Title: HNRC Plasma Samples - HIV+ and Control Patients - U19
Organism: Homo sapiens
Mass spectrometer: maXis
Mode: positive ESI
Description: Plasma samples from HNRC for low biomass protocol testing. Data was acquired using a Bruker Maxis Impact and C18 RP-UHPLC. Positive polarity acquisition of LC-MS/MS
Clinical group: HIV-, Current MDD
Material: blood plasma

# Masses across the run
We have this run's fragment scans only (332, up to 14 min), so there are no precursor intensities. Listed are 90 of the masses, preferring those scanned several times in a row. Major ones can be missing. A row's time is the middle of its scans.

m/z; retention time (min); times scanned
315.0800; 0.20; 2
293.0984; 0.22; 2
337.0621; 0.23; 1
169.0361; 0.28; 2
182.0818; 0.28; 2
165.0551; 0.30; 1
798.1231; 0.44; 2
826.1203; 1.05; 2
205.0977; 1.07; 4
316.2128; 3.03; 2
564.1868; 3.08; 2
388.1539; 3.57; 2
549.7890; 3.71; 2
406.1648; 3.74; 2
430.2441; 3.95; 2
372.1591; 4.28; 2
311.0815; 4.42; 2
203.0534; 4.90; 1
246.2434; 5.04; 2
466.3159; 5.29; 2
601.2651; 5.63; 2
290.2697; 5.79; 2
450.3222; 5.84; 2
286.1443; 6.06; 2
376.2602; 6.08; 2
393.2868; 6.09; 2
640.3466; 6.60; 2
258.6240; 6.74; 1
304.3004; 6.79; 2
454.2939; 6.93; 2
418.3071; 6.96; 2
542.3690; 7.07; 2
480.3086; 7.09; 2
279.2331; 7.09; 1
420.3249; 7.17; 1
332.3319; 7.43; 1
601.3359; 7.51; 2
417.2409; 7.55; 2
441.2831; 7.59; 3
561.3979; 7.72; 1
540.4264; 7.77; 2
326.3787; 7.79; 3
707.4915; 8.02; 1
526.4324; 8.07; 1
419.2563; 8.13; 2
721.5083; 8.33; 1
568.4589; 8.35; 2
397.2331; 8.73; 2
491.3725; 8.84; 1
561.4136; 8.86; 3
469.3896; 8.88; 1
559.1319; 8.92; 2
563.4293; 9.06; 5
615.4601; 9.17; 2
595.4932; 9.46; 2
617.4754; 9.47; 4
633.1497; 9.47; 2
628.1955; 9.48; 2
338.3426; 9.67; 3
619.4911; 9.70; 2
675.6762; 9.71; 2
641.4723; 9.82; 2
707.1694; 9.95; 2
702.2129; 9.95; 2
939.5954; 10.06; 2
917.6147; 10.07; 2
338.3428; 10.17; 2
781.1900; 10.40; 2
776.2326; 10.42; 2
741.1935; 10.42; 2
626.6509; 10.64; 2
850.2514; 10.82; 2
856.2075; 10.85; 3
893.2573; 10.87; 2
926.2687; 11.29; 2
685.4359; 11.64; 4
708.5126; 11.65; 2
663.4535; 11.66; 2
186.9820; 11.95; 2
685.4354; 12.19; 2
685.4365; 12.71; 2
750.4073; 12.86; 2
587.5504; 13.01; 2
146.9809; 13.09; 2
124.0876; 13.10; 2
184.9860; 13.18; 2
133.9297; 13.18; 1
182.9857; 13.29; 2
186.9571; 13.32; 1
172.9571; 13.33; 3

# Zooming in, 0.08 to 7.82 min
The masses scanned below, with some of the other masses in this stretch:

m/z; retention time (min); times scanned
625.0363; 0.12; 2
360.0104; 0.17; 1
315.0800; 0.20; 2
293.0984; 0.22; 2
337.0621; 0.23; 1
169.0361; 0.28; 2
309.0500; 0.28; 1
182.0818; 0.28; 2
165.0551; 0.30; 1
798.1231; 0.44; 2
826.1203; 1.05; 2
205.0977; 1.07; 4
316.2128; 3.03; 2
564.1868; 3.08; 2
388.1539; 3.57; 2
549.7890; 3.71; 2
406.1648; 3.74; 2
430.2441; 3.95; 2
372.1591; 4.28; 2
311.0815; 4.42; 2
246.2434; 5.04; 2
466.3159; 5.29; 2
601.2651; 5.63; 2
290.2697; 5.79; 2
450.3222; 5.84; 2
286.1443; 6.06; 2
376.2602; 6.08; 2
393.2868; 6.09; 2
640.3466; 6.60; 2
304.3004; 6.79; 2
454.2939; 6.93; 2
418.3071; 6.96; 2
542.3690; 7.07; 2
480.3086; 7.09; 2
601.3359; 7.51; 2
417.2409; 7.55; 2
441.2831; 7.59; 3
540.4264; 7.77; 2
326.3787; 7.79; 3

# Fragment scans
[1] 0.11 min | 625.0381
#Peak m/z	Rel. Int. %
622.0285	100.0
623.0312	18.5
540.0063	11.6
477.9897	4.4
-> Reads as inorganic or metal-containing ion. This scan alone may not settle the call. Confidence 0.78.

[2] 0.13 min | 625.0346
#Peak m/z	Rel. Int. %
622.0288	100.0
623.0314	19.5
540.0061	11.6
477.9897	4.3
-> Reads as inorganic or metal-containing ion. This scan alone may not settle the call. Confidence 0.56.

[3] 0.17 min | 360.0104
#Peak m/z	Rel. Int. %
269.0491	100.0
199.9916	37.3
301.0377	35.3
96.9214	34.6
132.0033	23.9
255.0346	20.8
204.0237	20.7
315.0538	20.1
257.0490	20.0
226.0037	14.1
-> Reads as inorganic or metal-containing ion. This scan alone may not settle the call. Confidence 0.77.

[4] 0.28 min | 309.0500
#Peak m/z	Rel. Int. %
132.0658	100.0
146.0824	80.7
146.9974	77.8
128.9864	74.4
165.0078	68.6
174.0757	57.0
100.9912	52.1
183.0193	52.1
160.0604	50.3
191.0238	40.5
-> Probably not a sample metabolite as such: calcium adduct ion, CaC9H17O9+. This scan alone may not settle the call. Confidence 0.70.

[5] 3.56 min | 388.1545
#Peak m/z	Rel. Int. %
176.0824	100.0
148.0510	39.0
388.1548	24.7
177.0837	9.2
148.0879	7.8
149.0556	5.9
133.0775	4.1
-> Tentatively 4'-hydroxytrazodone, O=c1n(CCCN2CCN(c3ccc(O)c(Cl)c3)CC2)nc2ccccn12 (C19H22ClN5O2, [M+H]+). Confidence 0.63. Class: Diazinanes.
Structure candidates for C19H22ClN5O2 [M+H]+, most likely first: 4'-hydroxytrazodone, O=c1n(CCCN2CCN(c3ccc(O)c(Cl)c3)CC2)nc2ccccn12 0.63; O=c1n(CCC[N+]2([O-])CCN(c3cccc(Cl)c3)CC2)nc2ccccn12 0.04; not listed 0.33
Assigned peaks: 388.1548 C19H23ClN5O2+ (precursor); 176.0824 C9H10N3O+; 148.0879 C8H10N3+; 148.0510 C7H6N3O+

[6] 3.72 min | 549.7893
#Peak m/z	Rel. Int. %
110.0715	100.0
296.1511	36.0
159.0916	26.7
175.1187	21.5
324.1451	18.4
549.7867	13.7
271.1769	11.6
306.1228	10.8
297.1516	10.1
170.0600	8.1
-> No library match. No confident formula. Low-mass fragments fit 159.0916 C10H11N2+, 110.0715 C5H8N3+.

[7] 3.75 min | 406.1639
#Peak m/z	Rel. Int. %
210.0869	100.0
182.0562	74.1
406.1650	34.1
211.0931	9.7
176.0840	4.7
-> Tentative composition C19H25ClN5O3+. Confidence 0.57.
Assigned peaks: 406.1650 C19H25ClN5O3+ (precursor); 210.0869 C9H12N3O3+ (loss of C10H13ClN2); 182.0562 C7H8N3O3+; 176.0840 C8H15ClNO+

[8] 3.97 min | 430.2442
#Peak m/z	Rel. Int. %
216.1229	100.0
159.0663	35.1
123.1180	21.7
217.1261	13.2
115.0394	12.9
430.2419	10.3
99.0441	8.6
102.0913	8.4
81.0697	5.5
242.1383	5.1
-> Likely COC(=O)CCC(=O)OCCN1C(C)(C)CC(OC(=O)CCC(=O)OC)CC1(C)C (C21H35NO8, [M+H]+). Confidence 0.78. Class: Carboxylic acids and derivatives.
Structure candidates for C21H35NO8 [M+H]+, most likely first: COC(=O)CCC(=O)OCCN1C(C)(C)CC(OC(=O)CCC(=O)OC)CC1(C)C 0.78; not listed 0.22
Assigned peaks: 430.2419 C21H36NO8+ (precursor); 242.1383 C12H20NO4+ (loss of C9H16O4); 216.1229 C10H18NO4+; 159.0663 C7H11O4+ (piece *CCOC(=O)CCC(=O)OC); 123.1180 C9H15+; 115.0394 C5H7O3+ (piece *C(=O)CCC(=O)OC); 102.0913 C5H12NO+; 99.0441 C5H7O2+; 81.0697 C6H9+

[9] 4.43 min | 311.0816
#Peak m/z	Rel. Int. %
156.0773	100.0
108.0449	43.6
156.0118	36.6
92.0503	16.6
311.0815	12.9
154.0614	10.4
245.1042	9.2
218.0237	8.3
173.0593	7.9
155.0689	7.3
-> Likely Sulfadimethoxine, COc1cc(NS(=O)(=O)c2ccc(N)cc2)nc(OC)n1 (C12H14N4O4S, [M+H]+). Confidence 0.79. Class: Benzene and substituted derivatives.
Structure candidates for C12H14N4O4S [M+H]+, most likely first: Sulfadimethoxine, COc1cc(NS(=O)(=O)c2ccc(N)cc2)nc(OC)n1 0.79; sulphamoprine, COc1cc(OC)nc(NS(=O)(=O)c2ccc(N)cc2)n1 0.09; Sulfadoxine, COc1ncnc(NS(=O)(=O)c2ccc(N)cc2)c1OC 0.05; not listed 0.07
Assigned peaks: 311.0815 C12H15N4O4S+ (precursor); 245.1042 C12H13N4O2+ (loss of H2O2S); 218.0237 C6H8N3O4S+ (piece *S(=O)(=O)Nc1cc(OC)nc(OC)n1); 156.0773 C6H10N3O2+ (piece *Nc1cc(OC)nc(OC)n1); 156.0118 C6H6NO2S+ (piece *S(=O)(=O)c1ccc(N)cc1); 154.0614 C6H8N3O2+ (piece *Nc1cc(OC)nc(OC)n1); 108.0449 C6H6NO+; 92.0503 C6H6N+ (piece *c1ccc(N)cc1)

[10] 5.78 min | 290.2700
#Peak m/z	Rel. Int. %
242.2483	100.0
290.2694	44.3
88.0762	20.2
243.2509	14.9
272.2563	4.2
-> C16H36NO3+; most likely C16H35NO3 as [M+H]+. No structure assigned. Confidence 0.81. Class: Organonitrogen compounds.
Structure candidates for C16H35NO3 [M+H]+, most likely first: N,N-bis(2-hydroxyethyl)dodecan-1-amine oxide, CCCCCCCCCCCC[N+]([O-])(CCO)CCO 0.46; not listed 0.54
Assigned peaks: 290.2694 C16H36NO3+ (precursor); 242.2483 C15H32NO+ (loss of CH4O2); 88.0762 C4H10NO+

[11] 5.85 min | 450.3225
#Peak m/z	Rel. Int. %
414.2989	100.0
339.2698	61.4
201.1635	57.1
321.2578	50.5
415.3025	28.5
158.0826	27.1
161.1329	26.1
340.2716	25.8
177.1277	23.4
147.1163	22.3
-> Ion formula C26H44NO5+; adduct and structure open. Confidence 1.00. Class: Steroids and steroid derivatives.
Assigned peaks: 339.2698 C24H35O+; 321.2578 C24H33+; 201.1635 C15H21+; 177.1277 C12H17O+; 161.1329 C12H17+; 158.0826 C7H12NO3+

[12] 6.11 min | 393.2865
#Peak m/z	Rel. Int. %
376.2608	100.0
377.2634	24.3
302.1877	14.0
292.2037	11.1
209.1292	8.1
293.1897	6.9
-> Tentatively CC(C)(C)C(=O)Nc1cc(NC(=O)C(C)(C)C)cc(NC(=O)C(C)(C)C)c1 (C21H33N3O3, [M+NH4]+). Confidence 0.67. Class: Benzene and substituted derivatives.
Structure candidates for C21H33N3O3 [M+NH4]+, most likely first: CC(C)(C)C(=O)Nc1cc(NC(=O)C(C)(C)C)cc(NC(=O)C(C)(C)C)c1 0.67; N-[3,5-bis(2-methylbutanoylamino)phenyl]-2-methylbutanamide, CCC(C)C(=O)Nc1cc(NC(=O)C(C)CC)cc(NC(=O)C(C)CC)c1 0.05; not listed 0.28
Assigned peaks: 376.2608 C21H34N3O3+ (loss of NH3); 302.1877 C19H26O3+•; 292.2037 C16H26N3O2+ (loss of C5H11NO); 209.1292 C11H17N2O2+ (loss of C10H20N2O)

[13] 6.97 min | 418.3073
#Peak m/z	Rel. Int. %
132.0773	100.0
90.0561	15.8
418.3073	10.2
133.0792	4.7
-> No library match. Tentative formulas, best first: C24H40N3O3+, score 0.58. Top candidate: [M+H]+ of C24H39N3O3. If C24H40N3O3+: peaks explained: 132.0773 C4H10N3O2+, 90.0561 C3H8NO2+.

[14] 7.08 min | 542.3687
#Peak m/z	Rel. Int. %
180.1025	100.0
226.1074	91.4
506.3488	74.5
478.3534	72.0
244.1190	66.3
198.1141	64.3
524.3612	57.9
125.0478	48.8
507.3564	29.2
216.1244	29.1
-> C29H52NO8+; most likely C29H51NO8 as [M+H]+. No structure assigned. Confidence 0.77.
Assigned peaks: 524.3612 C29H50NO7+ (loss of H2O); 507.3564 C29H49NO6+•; 506.3488 C29H48NO6+ (loss of 2 H2O); 478.3534 C28H48NO5+ (loss of CH2O2 + H2O); 244.1190 C11H18NO5+; 226.1074 C11H16NO4+; 216.1244 C10H18NO4+; 198.1141 C10H16NO3+; 180.1025 C10H14NO2+; 125.0478 C6H7NO2+•

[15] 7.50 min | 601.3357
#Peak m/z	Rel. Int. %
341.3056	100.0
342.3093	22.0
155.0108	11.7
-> Likely the lipid LPI 18:0 (C27H53O12P, [M+H]+). Confidence 0.78.
Assigned peaks: 341.3056 C21H41O3+; 155.0108 C3H8O5P+

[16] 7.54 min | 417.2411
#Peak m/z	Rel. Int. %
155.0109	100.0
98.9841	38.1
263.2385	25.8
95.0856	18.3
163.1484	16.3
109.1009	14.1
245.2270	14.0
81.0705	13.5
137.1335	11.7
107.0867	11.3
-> Tentative composition C21H38O6P+. Confidence 0.64.
Structure candidates for C21H37O6P [M+H]+, most likely first: CPA(18:2(9Z,12Z)/0:0), CCCCCC=CCC=CCCCCCCCC(=O)OCC1COP(=O)(O)O1 0.43; not listed 0.57
Assigned peaks: 263.2385 C18H31O+ (loss of C3H7O5P); 245.2270 C18H29+ (loss of C3H9O6P); 163.1484 C12H19+; 155.0109 C3H8O5P+; 137.1335 C10H17+; 109.1009 C8H13+; 107.0867 C8H11+; 98.9841 H4O4P+; 95.0856 C7H11+; 81.0705 C6H9+

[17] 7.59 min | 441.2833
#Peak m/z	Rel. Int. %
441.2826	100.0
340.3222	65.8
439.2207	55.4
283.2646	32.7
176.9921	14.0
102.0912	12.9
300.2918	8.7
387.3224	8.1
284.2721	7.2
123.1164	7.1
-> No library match. No confident formula. Low-mass fragments fit 123.1164 C9H15+.

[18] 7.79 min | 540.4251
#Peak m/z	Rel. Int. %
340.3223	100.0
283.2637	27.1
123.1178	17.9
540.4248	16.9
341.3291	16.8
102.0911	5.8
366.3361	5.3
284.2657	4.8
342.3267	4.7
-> C31H58NO6+; most likely C31H57NO6 as [M+H]+. No structure assigned. Confidence 0.81. Class: Fatty Acyls.
Structure candidates for C31H57NO6 [M+H]+, most likely first: CCCCCCCCCCCCCCCC(=O)OCCN1C(C)(C)CC(OC(=O)CCC(=O)O)CC1(C)C (in silico) 0.23; not listed 0.77
Assigned peaks: 540.4248 C31H58NO6+ (precursor); 366.3361 C23H44NO2+ (loss of C8H14O4); 340.3223 C21H42NO2+; 283.2637 C18H35O2+; 123.1178 C9H15+; 102.0911 C5H12NO+

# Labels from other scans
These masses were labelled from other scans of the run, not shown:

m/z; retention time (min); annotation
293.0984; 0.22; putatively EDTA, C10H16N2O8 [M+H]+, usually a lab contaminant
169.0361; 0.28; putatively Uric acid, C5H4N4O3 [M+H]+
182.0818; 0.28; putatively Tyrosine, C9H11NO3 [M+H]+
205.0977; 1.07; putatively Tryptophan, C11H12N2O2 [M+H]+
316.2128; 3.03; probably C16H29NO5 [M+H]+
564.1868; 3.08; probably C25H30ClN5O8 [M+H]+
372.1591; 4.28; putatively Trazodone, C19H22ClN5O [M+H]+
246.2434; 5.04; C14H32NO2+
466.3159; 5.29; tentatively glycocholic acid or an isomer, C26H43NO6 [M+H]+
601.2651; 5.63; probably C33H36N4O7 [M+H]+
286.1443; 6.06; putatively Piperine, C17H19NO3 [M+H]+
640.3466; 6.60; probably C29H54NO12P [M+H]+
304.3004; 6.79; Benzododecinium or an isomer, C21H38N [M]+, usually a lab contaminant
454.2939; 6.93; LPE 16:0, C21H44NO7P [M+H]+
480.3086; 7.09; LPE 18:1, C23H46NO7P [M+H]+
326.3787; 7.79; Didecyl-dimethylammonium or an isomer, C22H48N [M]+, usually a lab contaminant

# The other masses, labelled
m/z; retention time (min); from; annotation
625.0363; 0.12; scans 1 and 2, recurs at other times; probably an inorganic or metal-containing ion (perhaps background, or a peak's tail)
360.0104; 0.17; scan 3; probably an inorganic or metal-containing ion
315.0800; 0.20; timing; probably [M+Na]+ of the molecule that gives 293.0984 (putatively EDTA), usually a lab contaminant
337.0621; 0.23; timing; probably [M+2Na-H]+ of the molecule that gives 293.0984 (putatively EDTA), usually a lab contaminant
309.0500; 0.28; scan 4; probably a calcium adduct ion
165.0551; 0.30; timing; probably [M+H-NH3]+ of the molecule that gives 182.0818 (putatively Tyrosine)
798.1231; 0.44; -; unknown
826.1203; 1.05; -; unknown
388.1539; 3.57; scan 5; tentatively 4'-hydroxytrazodone, C19H22ClN5O2 [M+H]+
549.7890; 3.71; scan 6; unknown
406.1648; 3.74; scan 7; tentatively C19H25ClN5O3+
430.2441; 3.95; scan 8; likely COC(=O)CCC(=O)OCCN1C(C)(C)CC(OC(=O)CCC(=O)OC)CC1(C)C, C21H35NO8 [M+H]+, usually a lab contaminant
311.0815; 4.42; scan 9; likely Sulfadimethoxine, C12H14N4O4S [M+H]+, often an added standard
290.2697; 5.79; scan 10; probably C16H35NO3 [M+H]+
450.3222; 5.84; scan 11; C26H44NO5+
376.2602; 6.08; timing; probably [M+H]+ of the molecule that gives 393.2868 (C21H33N3O3), usually a lab contaminant
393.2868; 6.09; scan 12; tentatively CC(C)(C)C(=O)Nc1cc(NC(=O)C(C)(C)C)cc(NC(=O)C(C)(C)C)c1, C21H33N3O3 [M+NH4]+, usually a lab contaminant
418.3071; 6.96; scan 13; unknown
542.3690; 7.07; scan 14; probably C29H51NO8 [M+H]+
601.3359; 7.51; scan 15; likely LPI 18:0, C27H53O12P [M+H]+
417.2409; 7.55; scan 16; tentatively C21H38O6P+
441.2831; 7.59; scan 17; unknown
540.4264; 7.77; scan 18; probably C31H57NO6 [M+H]+

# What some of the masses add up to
- At 0.22 min, 3 masses probably come from one molecule, putatively EDTA (C10H16N2O8), usually a lab contaminant: 293.0984 [M+H]+, 315.0800 [M+Na]+ and 337.0621 [M+2Na-H]+.
- At 0.28 min, 2 masses probably come from one molecule, putatively Tyrosine (C9H11NO3): 182.0818 [M+H]+ and 165.0551 [M+H-NH3]+.
- At 6.09 min, 2 masses probably come from one molecule, tentatively CC(C)(C)C(=O)Nc1cc(NC(=O)C(C)(C)C)cc(NC(=O)C(C)(C)C)c1 (C21H33N3O3), usually a lab contaminant: 393.2868 [M+NH4]+ and 376.2602 [M+H]+.